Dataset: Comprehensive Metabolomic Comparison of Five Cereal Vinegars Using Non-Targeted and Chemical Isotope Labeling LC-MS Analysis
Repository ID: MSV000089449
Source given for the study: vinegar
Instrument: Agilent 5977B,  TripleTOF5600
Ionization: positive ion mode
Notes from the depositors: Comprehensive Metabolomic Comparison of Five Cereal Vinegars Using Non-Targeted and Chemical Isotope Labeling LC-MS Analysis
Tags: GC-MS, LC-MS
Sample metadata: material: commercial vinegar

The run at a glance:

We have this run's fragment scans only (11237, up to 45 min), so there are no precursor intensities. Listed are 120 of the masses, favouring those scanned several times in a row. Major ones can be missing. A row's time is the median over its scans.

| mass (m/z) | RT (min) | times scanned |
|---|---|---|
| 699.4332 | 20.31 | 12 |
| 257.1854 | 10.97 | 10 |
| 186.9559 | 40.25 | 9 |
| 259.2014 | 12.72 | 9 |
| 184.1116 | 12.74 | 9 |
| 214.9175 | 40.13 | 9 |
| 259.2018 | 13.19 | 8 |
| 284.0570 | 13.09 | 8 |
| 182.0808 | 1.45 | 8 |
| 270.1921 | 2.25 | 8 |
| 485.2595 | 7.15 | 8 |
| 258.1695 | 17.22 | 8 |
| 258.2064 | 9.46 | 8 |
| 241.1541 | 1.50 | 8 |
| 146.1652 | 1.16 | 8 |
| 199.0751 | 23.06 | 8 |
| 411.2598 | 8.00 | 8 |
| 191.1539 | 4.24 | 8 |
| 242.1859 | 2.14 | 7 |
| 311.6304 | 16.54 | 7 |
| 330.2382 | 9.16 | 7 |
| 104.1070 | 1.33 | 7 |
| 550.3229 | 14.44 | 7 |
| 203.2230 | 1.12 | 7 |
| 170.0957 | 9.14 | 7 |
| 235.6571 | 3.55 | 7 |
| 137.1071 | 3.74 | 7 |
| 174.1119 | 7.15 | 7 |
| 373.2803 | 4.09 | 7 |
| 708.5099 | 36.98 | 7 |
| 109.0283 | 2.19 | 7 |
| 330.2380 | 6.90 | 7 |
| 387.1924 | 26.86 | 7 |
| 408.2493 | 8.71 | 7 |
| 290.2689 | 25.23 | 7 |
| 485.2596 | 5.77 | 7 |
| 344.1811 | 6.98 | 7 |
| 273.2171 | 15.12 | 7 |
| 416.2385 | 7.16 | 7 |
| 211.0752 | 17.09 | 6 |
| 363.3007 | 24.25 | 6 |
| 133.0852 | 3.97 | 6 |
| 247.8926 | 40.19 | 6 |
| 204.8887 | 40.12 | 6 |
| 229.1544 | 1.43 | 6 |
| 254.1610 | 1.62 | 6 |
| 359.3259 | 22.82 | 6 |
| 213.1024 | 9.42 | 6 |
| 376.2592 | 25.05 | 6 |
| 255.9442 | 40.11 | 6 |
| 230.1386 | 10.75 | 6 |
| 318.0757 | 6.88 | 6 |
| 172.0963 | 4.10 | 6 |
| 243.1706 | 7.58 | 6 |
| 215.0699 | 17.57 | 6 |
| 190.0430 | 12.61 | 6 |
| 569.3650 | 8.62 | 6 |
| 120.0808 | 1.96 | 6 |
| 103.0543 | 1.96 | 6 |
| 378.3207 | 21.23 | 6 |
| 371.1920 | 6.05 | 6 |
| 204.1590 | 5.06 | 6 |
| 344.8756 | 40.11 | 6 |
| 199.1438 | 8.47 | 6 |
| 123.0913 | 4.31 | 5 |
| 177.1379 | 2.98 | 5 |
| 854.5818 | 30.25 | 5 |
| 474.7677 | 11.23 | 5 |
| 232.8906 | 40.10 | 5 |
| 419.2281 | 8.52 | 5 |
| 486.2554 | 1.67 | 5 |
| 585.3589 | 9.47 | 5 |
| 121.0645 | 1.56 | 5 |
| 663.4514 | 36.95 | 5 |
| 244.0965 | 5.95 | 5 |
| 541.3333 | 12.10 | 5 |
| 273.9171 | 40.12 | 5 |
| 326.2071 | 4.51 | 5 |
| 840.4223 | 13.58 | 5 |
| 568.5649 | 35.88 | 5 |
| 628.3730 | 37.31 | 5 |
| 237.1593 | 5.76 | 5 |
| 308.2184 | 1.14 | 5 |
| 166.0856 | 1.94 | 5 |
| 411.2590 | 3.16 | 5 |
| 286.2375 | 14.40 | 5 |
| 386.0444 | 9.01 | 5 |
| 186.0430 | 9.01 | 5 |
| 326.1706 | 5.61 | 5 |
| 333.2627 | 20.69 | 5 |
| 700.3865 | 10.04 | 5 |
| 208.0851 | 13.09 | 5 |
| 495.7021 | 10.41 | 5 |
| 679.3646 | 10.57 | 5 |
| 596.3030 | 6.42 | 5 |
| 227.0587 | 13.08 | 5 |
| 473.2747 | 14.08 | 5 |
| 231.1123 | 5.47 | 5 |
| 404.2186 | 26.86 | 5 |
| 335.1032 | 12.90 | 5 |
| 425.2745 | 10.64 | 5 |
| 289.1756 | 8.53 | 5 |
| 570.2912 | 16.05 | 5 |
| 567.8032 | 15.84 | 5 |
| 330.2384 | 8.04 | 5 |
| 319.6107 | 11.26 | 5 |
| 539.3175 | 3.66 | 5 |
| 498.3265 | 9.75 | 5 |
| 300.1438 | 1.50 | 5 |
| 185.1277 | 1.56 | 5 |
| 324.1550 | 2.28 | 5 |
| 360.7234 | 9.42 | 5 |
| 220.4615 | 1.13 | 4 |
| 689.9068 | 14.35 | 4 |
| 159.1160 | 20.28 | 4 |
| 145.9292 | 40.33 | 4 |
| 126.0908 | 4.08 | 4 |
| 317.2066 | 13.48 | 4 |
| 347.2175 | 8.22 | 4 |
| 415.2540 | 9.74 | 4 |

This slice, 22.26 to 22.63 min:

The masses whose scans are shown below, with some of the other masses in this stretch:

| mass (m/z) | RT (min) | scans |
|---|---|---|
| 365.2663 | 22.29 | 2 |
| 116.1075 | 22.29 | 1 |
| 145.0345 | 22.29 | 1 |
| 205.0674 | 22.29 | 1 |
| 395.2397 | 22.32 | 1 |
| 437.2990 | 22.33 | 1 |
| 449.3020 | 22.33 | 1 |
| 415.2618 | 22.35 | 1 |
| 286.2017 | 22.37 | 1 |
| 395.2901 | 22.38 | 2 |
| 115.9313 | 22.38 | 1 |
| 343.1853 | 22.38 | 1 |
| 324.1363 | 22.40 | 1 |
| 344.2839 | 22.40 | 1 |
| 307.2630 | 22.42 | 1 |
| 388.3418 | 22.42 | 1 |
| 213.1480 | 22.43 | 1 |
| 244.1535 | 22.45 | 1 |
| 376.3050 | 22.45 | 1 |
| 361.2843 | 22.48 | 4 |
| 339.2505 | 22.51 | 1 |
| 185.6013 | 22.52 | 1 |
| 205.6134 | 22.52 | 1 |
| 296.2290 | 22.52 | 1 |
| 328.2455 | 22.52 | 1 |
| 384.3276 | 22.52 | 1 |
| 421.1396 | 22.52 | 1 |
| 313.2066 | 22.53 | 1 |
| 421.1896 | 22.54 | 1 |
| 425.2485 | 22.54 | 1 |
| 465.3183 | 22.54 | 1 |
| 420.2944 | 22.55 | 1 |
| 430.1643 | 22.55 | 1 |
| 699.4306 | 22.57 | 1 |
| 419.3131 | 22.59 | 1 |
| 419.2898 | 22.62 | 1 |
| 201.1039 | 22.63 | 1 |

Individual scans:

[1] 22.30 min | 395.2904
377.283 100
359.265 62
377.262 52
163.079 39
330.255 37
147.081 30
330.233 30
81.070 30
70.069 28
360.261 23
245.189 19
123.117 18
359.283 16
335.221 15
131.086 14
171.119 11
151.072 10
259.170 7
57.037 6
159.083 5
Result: Ion formula probably C22H39N2O4+. A better scan would help confirm this.

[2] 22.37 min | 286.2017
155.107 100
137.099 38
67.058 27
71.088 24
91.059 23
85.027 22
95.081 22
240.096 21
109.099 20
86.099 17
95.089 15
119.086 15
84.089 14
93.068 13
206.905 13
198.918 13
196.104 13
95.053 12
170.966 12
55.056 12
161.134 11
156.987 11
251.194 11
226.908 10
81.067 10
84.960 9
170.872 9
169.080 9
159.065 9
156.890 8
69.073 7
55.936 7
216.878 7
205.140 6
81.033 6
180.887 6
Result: Ion formula probably C15H28NO4+. Some main peaks are unassigned, so the spectrum may be mixed.

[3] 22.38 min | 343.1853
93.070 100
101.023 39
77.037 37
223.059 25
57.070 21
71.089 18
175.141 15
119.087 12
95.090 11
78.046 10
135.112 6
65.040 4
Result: Small ions: 135.112 C5H15N2O2+, 119.087 C9H11+, 93.070 C7H9+, 57.070 C4H9+.

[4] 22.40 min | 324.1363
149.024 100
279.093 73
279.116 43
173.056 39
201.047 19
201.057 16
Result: Precursor loses CH3NO to 279.116. Candidate ion formulas, none certain: C15H22N3O3S+ 0.44.

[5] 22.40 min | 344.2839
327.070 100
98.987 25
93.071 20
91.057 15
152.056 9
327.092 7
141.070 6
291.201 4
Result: Small ions: 141.070 C11H9+, 93.071 C7H9+.

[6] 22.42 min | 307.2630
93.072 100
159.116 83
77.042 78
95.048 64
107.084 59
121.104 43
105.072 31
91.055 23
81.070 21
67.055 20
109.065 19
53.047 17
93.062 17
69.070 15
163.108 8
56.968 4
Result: Likely formula C20H34O2 ([M+H]+, ion C20H35O2+).

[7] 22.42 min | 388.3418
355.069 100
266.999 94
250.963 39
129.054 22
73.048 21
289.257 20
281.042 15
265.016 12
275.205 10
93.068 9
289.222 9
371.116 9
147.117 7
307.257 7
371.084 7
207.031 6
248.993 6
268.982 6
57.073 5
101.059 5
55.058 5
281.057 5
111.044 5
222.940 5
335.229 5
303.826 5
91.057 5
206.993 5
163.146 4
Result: Likely siloxane background ion.

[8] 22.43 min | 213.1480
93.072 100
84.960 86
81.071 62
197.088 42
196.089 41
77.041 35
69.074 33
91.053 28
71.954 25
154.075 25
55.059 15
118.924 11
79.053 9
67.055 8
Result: Ion formula probably C12H21O3+. Some main peaks are unassigned, so the spectrum may be mixed.

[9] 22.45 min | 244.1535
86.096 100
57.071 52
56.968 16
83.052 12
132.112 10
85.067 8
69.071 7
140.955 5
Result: The ion is C12H22NO4+.
Fragment ions: m/z 86.096 C5H12N+ (loss of C7H10O4); m/z 69.071 C5H9+ (loss of C7H13NO4); m/z 57.071 C4H9+ (loss of C8H13NO4)

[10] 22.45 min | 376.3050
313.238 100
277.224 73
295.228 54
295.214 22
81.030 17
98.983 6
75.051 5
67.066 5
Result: Ion formula probably C20H42NO5+.
Fragment ions: m/z 313.238 C18H33O4+; m/z 295.228 C18H31O3+

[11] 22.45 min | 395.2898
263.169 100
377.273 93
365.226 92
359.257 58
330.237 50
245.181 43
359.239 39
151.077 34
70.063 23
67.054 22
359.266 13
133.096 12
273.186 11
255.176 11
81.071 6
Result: Small ions: 81.071 C6H9+, 67.054 C5H7+.

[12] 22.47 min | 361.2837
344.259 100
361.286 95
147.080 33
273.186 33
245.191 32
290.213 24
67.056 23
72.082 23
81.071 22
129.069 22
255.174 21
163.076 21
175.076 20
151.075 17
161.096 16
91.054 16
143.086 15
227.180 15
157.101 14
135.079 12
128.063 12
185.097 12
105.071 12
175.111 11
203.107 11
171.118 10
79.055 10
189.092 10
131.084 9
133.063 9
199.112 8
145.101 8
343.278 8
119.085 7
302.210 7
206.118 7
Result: The ion is C22H37N2O2+.
Fragment ions: m/z 361.286 precursor; m/z 344.259 C22H34NO2+ (loss of NH3); m/z 302.210 C19H28NO2+ (loss of C3H9N); m/z 290.213 C18H28NO2+ (loss of C4H9N); m/z 273.186 C18H25O2+ (loss of C4H12N2); m/z 245.191 C17H25O+ (loss of C5H12N2O); m/z 227.180 C17H23+ (loss of C5H14N2O2); m/z 206.118 C12H16NO2+ (loss of C10H21N); m/z 203.107 C13H15O2+ (loss of C9H22N2); m/z 189.092 C12H13O2+ (loss of C10H24N2); m/z 185.097 C13H13O+; m/z 175.111 C12H15O+ (loss of C10H22N2O); m/z 175.076 C11H11O2+ (loss of C11H26N2); m/z 171.118 C13H15+ (loss of C9H22N2O2); m/z 163.076 C10H11O2+ (loss of C12H26N2); m/z 161.096 C11H13O+; m/z 157.101 C12H13+; m/z 151.075 C9H11O2+; m/z 147.080 C10H11O+; m/z 145.101 C11H13+; m/z 143.086 C11H11+; m/z 129.069 C10H9+; m/z 128.063 C10H8+•; m/z 119.085 C9H11+; m/z 105.071 C8H9+; m/z 91.054 C7H7+; m/z 81.071 C6H9+; m/z 79.055 C6H7+

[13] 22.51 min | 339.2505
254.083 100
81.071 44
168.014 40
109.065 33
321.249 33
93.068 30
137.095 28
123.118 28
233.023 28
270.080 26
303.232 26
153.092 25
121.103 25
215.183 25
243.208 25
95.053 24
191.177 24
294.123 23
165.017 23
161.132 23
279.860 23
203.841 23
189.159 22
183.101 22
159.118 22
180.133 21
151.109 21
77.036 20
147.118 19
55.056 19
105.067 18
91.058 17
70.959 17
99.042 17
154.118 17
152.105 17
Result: Precursor loses 2 H2O to 303.232. Small ions: 123.118 C9H15+, 81.071 C6H9+.

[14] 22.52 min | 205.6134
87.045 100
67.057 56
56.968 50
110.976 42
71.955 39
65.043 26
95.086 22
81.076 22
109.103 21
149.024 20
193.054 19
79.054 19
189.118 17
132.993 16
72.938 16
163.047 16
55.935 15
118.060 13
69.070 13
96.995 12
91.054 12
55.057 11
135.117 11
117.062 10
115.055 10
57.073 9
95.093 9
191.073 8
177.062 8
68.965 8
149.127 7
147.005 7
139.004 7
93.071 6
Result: Not annotated.

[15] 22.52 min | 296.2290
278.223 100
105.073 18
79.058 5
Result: Ion formula probably C18H31O3+. The selected precursor is its M+1 isotope peak.

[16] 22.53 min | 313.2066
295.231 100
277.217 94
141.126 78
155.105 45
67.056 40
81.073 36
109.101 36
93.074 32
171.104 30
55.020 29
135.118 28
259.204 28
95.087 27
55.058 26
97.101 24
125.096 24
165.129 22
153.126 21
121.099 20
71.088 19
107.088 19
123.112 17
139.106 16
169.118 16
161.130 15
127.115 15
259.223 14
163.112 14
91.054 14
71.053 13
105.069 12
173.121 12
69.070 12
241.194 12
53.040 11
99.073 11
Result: Small ions: 135.118 C10H15+, 109.101 C8H13+, 97.101 C7H13+, 91.054 C7H7+, 69.070 C5H9+, 53.040 C4H5+.

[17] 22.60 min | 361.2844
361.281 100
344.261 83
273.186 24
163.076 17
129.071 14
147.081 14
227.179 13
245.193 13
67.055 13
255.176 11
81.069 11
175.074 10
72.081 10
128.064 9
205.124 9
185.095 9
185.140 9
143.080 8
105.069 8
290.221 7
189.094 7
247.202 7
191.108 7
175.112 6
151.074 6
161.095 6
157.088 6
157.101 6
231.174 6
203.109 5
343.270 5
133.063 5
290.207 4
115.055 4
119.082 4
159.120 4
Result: Candidate ion formulas, none certain: C22H37N2O2+ 0.94. Top candidate: [M+H]+ of C22H36N2O2. Under C22H37N2O2+: peaks explained: 344.261 C22H34NO2+, 273.186 C18H25O2+, 231.174 C16H23O+, 227.179 C17H23+, 205.124 C13H17O2+, 191.108 C12H15O2+, 175.112 C12H15O+, 163.076 C10H11O2+, 157.101 C12H13+, 147.081 C10H11O+, 129.071 C10H9+, 119.082 C4H11N2O2+, 115.055 C9H7+, 105.069 C8H9+, 72.081 C4H10N+, 67.055 C5H7+.

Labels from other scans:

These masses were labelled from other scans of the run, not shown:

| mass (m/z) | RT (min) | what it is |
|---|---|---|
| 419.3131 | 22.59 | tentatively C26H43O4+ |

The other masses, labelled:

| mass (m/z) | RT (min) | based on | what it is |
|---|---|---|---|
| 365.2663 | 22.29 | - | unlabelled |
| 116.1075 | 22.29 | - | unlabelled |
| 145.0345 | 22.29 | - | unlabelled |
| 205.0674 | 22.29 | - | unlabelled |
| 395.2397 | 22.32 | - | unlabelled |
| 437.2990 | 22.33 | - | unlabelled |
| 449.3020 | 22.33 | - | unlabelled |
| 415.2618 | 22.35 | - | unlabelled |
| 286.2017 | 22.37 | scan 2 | tentatively C15H28NO4+ (the spectrum may be mixed) |
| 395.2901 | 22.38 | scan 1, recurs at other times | tentatively C22H39N2O4+ (perhaps background, or a peak's tail) |
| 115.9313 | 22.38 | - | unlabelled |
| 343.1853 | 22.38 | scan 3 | unlabelled |
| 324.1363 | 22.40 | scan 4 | unlabelled |
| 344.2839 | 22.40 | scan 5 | unlabelled |
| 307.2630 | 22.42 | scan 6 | probably C20H34O2 [M+H]+ |
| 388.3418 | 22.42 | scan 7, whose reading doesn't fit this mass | unlabelled |
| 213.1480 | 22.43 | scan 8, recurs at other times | tentatively C12H21O3+ (the spectrum may be mixed) (perhaps background, or a peak's tail) |
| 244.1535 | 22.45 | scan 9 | C12H22NO4+ |
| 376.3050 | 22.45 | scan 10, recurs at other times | tentatively C20H42NO5+ (perhaps background, or a peak's tail) |
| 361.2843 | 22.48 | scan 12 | C22H37N2O2+ |
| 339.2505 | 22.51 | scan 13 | unlabelled |
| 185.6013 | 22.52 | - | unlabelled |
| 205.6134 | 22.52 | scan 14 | unlabelled |
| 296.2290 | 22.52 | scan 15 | perhaps an isotope peak of C18H31O3+ |
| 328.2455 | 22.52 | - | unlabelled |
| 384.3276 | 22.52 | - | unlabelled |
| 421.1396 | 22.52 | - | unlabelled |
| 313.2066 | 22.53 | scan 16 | unlabelled |
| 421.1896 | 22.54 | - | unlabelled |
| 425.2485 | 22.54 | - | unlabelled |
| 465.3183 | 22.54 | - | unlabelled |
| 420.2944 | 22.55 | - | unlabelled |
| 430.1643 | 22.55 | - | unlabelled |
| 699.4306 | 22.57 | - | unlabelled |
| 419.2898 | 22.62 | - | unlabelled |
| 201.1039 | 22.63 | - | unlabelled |